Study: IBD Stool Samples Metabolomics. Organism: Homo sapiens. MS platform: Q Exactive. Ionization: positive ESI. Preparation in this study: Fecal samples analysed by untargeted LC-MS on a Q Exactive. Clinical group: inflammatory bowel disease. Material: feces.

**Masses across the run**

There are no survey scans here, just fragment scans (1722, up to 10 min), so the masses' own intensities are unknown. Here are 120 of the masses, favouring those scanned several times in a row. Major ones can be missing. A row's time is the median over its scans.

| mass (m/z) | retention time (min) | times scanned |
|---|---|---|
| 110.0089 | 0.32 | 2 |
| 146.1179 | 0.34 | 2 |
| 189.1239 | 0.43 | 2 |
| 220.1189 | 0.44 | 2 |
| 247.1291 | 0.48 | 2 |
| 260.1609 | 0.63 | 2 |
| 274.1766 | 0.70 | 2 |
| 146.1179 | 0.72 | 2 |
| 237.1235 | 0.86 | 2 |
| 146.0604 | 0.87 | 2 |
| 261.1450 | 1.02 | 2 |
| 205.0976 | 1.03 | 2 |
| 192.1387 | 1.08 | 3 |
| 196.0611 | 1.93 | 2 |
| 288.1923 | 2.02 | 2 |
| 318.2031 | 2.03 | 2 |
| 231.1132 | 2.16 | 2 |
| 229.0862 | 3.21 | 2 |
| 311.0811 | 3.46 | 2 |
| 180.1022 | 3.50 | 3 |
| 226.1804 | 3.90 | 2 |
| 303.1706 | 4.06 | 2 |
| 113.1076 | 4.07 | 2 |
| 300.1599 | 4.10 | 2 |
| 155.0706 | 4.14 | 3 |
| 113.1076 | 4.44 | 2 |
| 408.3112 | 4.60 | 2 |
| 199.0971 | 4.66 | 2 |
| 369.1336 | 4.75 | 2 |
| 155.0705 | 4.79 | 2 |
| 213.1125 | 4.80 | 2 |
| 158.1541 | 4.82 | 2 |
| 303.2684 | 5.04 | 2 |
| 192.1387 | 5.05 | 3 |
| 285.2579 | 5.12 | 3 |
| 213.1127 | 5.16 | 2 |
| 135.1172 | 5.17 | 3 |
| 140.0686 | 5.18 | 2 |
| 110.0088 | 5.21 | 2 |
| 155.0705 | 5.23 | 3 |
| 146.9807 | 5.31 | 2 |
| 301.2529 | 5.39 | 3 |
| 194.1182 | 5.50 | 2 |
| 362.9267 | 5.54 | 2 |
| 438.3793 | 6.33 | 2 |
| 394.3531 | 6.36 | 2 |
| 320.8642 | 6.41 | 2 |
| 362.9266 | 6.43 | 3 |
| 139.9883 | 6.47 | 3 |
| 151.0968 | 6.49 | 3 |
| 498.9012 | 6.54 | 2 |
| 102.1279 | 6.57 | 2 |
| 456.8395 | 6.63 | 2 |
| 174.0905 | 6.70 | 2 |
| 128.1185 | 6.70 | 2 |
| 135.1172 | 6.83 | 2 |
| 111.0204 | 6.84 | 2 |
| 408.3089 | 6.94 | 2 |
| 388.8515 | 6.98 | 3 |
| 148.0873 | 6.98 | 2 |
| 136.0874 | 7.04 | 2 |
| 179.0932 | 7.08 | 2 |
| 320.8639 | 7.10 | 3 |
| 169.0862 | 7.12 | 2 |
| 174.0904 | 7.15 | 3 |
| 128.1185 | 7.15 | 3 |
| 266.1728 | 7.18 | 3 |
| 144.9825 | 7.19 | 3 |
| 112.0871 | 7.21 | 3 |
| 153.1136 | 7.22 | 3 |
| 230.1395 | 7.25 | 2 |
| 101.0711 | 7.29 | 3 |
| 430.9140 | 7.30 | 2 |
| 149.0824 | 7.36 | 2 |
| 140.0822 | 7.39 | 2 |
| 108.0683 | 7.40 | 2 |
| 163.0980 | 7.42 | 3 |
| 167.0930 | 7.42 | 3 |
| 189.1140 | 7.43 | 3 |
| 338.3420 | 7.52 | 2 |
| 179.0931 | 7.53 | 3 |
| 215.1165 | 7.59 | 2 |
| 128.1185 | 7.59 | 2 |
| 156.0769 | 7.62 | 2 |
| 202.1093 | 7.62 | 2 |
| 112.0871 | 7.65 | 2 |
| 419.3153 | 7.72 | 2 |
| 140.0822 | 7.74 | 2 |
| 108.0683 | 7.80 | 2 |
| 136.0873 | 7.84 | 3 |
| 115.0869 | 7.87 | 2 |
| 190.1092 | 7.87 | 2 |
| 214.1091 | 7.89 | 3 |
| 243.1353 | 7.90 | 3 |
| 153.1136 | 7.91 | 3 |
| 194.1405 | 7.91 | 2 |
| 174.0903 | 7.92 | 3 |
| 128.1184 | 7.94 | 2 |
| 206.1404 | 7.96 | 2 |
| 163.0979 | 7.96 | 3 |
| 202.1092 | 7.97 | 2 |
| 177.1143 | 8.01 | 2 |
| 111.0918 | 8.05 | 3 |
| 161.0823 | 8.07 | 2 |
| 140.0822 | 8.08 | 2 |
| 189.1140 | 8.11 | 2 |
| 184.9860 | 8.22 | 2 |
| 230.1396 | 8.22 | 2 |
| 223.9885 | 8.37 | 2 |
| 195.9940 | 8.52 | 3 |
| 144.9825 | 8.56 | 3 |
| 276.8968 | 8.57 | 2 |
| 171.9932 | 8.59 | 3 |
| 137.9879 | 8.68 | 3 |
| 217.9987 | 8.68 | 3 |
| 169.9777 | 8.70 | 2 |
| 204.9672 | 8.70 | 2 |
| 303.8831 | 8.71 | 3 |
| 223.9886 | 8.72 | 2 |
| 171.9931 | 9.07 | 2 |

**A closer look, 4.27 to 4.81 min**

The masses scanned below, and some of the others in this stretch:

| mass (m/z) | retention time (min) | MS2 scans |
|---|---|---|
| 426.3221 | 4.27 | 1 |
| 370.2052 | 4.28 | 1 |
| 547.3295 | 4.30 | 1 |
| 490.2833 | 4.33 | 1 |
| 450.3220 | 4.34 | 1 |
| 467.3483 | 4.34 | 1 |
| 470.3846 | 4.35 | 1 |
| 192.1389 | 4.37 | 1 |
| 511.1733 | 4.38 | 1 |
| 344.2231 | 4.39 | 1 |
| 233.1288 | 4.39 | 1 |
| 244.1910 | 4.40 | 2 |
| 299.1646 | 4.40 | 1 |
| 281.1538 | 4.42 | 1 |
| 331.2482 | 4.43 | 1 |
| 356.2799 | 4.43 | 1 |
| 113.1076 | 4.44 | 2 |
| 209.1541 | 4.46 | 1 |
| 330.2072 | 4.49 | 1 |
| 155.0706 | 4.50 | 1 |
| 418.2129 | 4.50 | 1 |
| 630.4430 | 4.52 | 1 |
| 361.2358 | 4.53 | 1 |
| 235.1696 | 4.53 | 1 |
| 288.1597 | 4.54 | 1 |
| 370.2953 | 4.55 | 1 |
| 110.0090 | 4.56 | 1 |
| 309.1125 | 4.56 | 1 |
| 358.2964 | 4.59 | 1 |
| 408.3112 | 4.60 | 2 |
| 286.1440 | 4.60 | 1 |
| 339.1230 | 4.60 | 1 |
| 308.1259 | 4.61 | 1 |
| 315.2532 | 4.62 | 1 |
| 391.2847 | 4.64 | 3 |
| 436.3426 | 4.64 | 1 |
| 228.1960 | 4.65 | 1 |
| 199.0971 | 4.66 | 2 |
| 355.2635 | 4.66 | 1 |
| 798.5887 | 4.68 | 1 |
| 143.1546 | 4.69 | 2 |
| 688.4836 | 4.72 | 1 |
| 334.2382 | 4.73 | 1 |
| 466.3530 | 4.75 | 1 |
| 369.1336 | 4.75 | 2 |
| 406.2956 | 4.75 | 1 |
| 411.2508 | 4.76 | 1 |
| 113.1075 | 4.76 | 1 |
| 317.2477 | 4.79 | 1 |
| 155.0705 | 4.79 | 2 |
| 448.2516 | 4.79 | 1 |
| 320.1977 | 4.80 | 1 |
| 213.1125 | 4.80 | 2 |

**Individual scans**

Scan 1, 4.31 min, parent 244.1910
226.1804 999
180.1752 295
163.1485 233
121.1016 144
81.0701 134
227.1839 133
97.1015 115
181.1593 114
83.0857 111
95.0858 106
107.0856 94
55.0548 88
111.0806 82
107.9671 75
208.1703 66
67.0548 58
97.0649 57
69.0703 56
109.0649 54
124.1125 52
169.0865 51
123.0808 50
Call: C13H26NO3+; most likely C13H25NO3 as [M+H]+. No structure assigned. Confidence 0.94. Class: Fatty Acyls.
Chance of each structure for C13H25NO3 [M+H]+:
13-amino-13-oxotridecanoic acid, NC(=O)CCCCCCCCCCCC(=O)O (in silico) 0.21
none of these 0.79

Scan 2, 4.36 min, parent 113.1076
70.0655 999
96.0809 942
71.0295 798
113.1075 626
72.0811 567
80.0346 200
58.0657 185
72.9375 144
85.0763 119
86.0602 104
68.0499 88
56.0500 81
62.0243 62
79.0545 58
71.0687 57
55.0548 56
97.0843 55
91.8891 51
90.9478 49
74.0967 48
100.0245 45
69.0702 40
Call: Ion formula C6H13N2+; adduct and structure open. Confidence 1.00.

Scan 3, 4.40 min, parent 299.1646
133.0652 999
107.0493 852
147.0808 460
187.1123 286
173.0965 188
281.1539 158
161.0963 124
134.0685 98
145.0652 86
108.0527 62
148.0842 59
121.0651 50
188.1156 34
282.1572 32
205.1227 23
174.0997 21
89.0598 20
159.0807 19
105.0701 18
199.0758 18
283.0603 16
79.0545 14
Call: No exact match. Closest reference: Enterodiol, OCC(Cc1cccc(O)c1)C(CO)Cc1cccc(O)c1 ([M+H-H2O]+ 285.1485), shifted by +14.0157 (+CH2). That gives C19H23O3+. Reads as one more CH2 (methylated form or homolog). The scaffold is a hypothesis.

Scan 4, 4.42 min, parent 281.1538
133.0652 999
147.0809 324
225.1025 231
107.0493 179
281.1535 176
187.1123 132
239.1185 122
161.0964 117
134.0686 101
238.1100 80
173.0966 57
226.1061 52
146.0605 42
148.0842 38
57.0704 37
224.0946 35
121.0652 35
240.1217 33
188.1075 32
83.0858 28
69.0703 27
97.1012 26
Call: Peaks explained: 187.1123 C13H15O+, 147.0809 C10H11O+, 133.0652 C9H9O+, 107.0493 C7H7O+. Ion formula C19H21O2+; adduct and structure open. Confidence 1.00.

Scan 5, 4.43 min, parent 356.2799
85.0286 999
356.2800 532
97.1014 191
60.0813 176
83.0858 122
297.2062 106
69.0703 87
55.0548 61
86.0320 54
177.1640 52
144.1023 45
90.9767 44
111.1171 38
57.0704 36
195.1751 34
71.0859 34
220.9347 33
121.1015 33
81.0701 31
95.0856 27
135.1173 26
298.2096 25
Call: Fragment formulas: 97.1014 C7H13+, 85.0286 C4H5O2+. [M+H]+ of CAR 13:1, C20H37NO4 (rule-based lipid annotation).

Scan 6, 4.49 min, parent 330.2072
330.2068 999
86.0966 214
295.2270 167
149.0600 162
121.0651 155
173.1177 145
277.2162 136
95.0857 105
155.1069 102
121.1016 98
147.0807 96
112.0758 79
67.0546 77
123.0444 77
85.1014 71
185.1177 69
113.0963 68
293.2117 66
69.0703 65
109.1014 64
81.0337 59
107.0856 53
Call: Ion formula C20H28NO3+; adduct and structure open. Confidence 0.98.

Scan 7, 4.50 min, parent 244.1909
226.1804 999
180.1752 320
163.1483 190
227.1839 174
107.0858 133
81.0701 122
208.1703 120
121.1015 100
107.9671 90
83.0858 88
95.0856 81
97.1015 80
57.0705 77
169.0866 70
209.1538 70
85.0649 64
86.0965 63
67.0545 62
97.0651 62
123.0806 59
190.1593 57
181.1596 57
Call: Fragments: 226.1804 C13H24NO2+, 180.1752 C12H22N+, 163.1483 C12H19+. C13H26NO3+; most likely C13H25NO3 as [M+H]+. No structure assigned. Confidence 0.93.
Chance of each structure for C13H25NO3 [M+H]+:
13-amino-13-oxotridecanoic acid, NC(=O)CCCCCCCCCCCC(=O)O (in silico) 0.21
none of these 0.79

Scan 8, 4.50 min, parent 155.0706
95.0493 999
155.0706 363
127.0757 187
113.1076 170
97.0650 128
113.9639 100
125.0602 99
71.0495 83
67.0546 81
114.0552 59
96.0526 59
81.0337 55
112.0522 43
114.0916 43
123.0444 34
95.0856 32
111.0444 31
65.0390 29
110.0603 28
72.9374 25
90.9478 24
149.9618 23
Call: Assigned product ions: 127.0757 C7H11O2+, 125.0602 C7H9O2+, 97.0650 C6H9O+, 95.0493 C6H7O+, 71.0495 C4H7O+, 67.0546 C5H7+. Ion formula C8H11O3+; adduct and structure open. Confidence 1.00.

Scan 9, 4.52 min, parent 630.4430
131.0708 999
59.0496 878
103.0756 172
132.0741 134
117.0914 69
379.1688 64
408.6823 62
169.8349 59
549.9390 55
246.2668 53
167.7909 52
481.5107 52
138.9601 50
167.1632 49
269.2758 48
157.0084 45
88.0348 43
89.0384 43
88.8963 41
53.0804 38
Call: Fragments with one fitting formula: 131.0708 C6H11O3+, 117.0914 C6H13O2+, 103.0756 C5H11O2+, 59.0496 C3H7O+. Candidate ion formulas, none certain: C30H64NO12+ 0.33.

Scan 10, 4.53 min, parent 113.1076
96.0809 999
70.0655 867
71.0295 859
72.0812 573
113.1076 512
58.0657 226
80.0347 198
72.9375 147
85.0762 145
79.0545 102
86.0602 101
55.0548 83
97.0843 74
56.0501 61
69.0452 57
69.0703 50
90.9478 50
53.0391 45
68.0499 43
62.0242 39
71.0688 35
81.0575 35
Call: Ion formula C6H13N2+; adduct and structure open. Confidence 1.00.

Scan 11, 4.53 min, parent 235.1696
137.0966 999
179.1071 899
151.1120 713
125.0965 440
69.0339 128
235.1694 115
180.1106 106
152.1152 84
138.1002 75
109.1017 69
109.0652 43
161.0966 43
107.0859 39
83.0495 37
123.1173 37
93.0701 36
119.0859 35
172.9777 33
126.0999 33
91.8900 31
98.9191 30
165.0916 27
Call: Ion formula C15H23O2+; adduct and structure open. Possibly formed in the source. Confidence 1.00.

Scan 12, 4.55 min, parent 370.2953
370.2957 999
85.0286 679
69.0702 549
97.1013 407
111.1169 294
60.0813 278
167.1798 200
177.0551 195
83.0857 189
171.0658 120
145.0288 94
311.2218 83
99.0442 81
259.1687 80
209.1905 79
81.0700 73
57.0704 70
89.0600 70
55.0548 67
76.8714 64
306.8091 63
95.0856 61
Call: acylcarnitine; CAR 14:1; C21H39NO4; [M+H]+.

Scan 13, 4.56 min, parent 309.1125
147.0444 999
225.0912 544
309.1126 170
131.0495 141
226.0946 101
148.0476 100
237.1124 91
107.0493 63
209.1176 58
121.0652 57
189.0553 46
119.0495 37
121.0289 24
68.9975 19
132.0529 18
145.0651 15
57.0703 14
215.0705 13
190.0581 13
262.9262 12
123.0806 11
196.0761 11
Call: Diagnostic: 147.0444 coumaroyl acylium. [M+H]+, C19H16O4, O=C(C=Cc1ccc(O)cc1)CC(=O)C=Cc1ccc(O)cc1, Bisdemethoxycurcumin [level 2] Ambiguous: 5-hydroxy-1,7-bis(4-hydroxyphenyl)hepta-1,4,6-trien-3-one (O=C(C=Cc1ccc(O)cc1)C=C(O)C=Cc1ccc(O)cc1) fits too.

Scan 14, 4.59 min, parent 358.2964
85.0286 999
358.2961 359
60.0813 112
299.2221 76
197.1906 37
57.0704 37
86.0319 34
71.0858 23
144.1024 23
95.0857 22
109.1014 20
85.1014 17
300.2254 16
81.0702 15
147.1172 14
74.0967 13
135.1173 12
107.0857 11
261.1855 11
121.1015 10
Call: Assigned ions: 85.0286 C4H5O2+, 60.0813 C3H10N+. acylcarnitine; CAR 13:0; C20H39NO4; [M+H]+.

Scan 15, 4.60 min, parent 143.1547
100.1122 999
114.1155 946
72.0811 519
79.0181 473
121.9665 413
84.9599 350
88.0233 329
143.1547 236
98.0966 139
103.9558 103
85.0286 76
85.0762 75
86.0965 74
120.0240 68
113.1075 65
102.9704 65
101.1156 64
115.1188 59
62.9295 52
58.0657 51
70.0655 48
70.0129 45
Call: Ion formula C8H19N2+; adduct and structure open. Confidence 0.90.

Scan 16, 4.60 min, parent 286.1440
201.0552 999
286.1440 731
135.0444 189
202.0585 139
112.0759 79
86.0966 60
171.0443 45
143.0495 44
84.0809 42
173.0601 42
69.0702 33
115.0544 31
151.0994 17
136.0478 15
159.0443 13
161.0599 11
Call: Neutral losses: C5H11N (piperidine) to 201.0552. Putatively Piperine (C17H19NO3, [M+H]+): O=C(C=CC=Cc1ccc2c(c1)OCO2)N1CCCCC1

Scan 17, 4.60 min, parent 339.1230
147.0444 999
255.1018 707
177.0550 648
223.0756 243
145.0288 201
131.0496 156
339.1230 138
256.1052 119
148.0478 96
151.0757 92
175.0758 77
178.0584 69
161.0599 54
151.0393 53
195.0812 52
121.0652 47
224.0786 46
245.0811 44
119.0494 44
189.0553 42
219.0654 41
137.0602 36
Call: Putatively Demethoxycurcumin (C20H18O5, [M+H]+): COc1cc(C=CC(=O)CC(=O)C=Cc2ccc(O)cc2)ccc1O

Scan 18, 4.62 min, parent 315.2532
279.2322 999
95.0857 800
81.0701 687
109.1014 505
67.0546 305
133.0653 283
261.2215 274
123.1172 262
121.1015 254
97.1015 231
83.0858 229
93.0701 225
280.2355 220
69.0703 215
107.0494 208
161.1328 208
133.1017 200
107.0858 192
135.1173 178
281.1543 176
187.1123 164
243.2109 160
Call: C18H35O4+; most likely C18H34O4 as [M+H]+. No structure assigned. Confidence 0.78.
Chance of each structure for C18H34O4 [M+H]+:
18-hydroxy-(9,10)-epoxy-octadecanoate, O=C(O)CCCCCCCC1OC1CCCCCCCCO 0.10
none of these 0.90

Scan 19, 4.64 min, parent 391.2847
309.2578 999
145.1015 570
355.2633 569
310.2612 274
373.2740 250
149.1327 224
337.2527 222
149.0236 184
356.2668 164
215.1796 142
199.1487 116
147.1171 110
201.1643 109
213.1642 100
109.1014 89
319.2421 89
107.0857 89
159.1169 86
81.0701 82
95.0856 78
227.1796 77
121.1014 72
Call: [M+H]+, C24H38O4, CC(CCC(=O)O)C1CCC2C3CCC4CC(O)CCC4(C)C3CC(=O)C12C, 12-Ketolithocholic acid [level 2]

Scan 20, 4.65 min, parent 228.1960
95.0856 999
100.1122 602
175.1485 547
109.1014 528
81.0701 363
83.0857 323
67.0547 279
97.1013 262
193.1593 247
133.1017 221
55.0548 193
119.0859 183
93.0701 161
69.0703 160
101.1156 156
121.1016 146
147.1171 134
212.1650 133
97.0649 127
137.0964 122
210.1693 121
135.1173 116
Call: Fragment formulas: 175.1485 C13H19+, 109.1014 C8H13+, 100.1122 C6H14N+, 95.0856 C7H11+. Ion formula C13H26NO2+; adduct and structure open. Confidence 1.00.

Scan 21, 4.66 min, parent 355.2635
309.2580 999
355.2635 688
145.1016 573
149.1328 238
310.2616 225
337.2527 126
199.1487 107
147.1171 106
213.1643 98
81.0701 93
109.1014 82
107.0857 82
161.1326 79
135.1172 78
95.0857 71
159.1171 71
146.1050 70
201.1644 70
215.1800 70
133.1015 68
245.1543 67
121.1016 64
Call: Ion formula C24H35O2+; adduct and structure open. Possibly formed in the source. Confidence 1.00.

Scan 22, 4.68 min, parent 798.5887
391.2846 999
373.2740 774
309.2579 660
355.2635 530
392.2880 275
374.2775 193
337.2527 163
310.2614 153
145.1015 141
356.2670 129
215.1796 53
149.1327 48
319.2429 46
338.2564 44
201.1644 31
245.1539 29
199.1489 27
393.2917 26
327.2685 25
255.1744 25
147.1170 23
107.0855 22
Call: Ion formula C48H80NO8+; adduct and structure open. Another ion of the same compound would help confirm this. Confidence 0.97.

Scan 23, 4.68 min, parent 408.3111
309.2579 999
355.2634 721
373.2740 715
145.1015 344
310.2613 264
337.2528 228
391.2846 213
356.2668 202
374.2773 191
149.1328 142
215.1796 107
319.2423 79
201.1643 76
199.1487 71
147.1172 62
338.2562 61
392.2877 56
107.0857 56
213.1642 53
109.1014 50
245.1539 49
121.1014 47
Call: Assigned ions: 373.2740 C24H37O3+, 355.2634 C24H35O2+, 309.2579 C23H33+. Level 3: C24H38O4 | [M+NH4]+ | 12-Ketolithocholic acid or isomer | CC(CCC(=O)O)C1CCC2C3CCC4CC(O)CCC4(C)C3CC(=O)C12C

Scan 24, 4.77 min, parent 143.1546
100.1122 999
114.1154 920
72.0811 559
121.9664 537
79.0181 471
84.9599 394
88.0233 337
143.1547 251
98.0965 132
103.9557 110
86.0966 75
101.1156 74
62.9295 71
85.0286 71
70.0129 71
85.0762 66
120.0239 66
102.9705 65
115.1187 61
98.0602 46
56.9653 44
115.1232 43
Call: Ion formula C8H19N2+; adduct and structure open. Confidence 0.90.

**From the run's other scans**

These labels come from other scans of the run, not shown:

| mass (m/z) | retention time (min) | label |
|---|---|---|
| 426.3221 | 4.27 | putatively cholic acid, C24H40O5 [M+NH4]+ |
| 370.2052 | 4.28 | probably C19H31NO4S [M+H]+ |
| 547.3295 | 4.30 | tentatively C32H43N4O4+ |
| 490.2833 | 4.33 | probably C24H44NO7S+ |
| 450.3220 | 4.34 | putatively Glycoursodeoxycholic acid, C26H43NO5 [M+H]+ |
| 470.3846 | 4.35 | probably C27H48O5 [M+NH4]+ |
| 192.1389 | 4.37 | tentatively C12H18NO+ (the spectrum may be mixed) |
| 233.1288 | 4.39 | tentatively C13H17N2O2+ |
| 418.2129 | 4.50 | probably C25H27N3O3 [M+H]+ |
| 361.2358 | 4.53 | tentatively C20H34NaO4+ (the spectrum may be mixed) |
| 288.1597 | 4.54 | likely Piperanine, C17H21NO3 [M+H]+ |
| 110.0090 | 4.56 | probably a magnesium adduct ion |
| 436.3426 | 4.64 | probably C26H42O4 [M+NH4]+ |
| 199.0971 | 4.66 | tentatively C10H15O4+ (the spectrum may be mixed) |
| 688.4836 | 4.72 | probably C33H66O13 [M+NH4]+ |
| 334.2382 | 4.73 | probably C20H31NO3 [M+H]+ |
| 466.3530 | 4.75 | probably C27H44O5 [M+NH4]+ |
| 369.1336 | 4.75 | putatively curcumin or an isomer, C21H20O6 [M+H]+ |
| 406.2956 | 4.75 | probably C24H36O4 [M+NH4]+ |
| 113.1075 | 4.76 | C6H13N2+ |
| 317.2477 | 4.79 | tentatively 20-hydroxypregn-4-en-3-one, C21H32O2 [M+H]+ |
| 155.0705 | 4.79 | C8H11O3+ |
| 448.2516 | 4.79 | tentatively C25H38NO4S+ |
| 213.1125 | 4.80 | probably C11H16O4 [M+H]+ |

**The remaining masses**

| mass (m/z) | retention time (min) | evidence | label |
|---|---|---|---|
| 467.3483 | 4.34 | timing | probably [M+NH4]+ of the molecule that gives 450.3220 (putatively Glycoursodeoxycholic acid) |
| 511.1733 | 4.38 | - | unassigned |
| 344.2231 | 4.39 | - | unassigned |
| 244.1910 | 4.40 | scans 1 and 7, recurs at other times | probably C13H25NO3 [M+H]+ (perhaps background, or a peak's tail) |
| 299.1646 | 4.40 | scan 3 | C19H23O3+ |
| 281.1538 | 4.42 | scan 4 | C19H21O2+ |
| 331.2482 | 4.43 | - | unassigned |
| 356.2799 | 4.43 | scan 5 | CAR 13:1, C20H37NO4 [M+H]+ |
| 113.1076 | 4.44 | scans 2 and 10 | C6H13N2+ |
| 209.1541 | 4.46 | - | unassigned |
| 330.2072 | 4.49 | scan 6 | C20H28NO3+ |
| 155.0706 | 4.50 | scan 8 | C8H11O3+ |
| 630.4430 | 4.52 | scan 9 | unassigned |
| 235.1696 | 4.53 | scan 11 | C15H23O2+ |
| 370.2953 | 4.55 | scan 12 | CAR 14:1, C21H39NO4 [M+H]+ |
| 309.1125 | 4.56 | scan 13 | putatively Bisdemethoxycurcumin or an isomer, C19H16O4 [M+H]+ |
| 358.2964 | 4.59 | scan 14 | CAR 13:0, C20H39NO4 [M+H]+ |
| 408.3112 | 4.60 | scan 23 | tentatively 12-Ketolithocholic acid or an isomer, C24H38O4 [M+NH4]+ |
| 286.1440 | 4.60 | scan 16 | putatively Piperine, C17H19NO3 [M+H]+ |
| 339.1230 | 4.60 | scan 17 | putatively Demethoxycurcumin, C20H18O5 [M+H]+ |
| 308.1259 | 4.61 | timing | probably [M+Na]+ of the molecule that gives 286.1440 (putatively Piperine) |
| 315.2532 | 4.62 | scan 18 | probably C18H34O4 [M+H]+ |
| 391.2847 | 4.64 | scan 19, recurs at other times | putatively 12-Ketolithocholic acid, C24H38O4 [M+H]+ (perhaps background, or a peak's tail) |
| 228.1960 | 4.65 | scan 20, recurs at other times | C13H26NO2+ (perhaps background, or a peak's tail) |
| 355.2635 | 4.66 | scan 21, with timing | probably [M+H-2H2O]+ of the molecule that gives 408.3112 (tentatively 12-Ketolithocholic acid or an isomer) |
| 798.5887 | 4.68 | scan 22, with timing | probably [2M+NH4]+ of the molecule that gives 408.3112 (tentatively 12-Ketolithocholic acid or an isomer) |
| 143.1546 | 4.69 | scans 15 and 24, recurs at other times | C8H19N2+ (perhaps background, or a peak's tail) |
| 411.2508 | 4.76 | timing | probably [M+Na]+ of the molecule that gives 406.2956 (C24H36O4) |
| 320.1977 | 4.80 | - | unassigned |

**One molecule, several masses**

- At 4.34 min, 2 masses probably come from one molecule, putatively Glycoursodeoxycholic acid (C26H43NO5): 450.3220 [M+H]+ and 467.3483 [M+NH4]+.
- At 4.60 min, 3 masses probably come from one molecule, tentatively 12-Ketolithocholic acid or an isomer (C24H38O4): 408.3112 [M+NH4]+, 355.2635 [M+H-2H2O]+ and 798.5887 [2M+NH4]+.
- At 4.60 min, 2 masses probably come from one molecule, putatively Piperine (C17H19NO3): 286.1440 [M+H]+ and 308.1259 [M+Na]+.
- At 4.75 min, 2 masses probably come from one molecule, C24H36O4: 406.2956 [M+NH4]+ and 411.2508 [M+Na]+.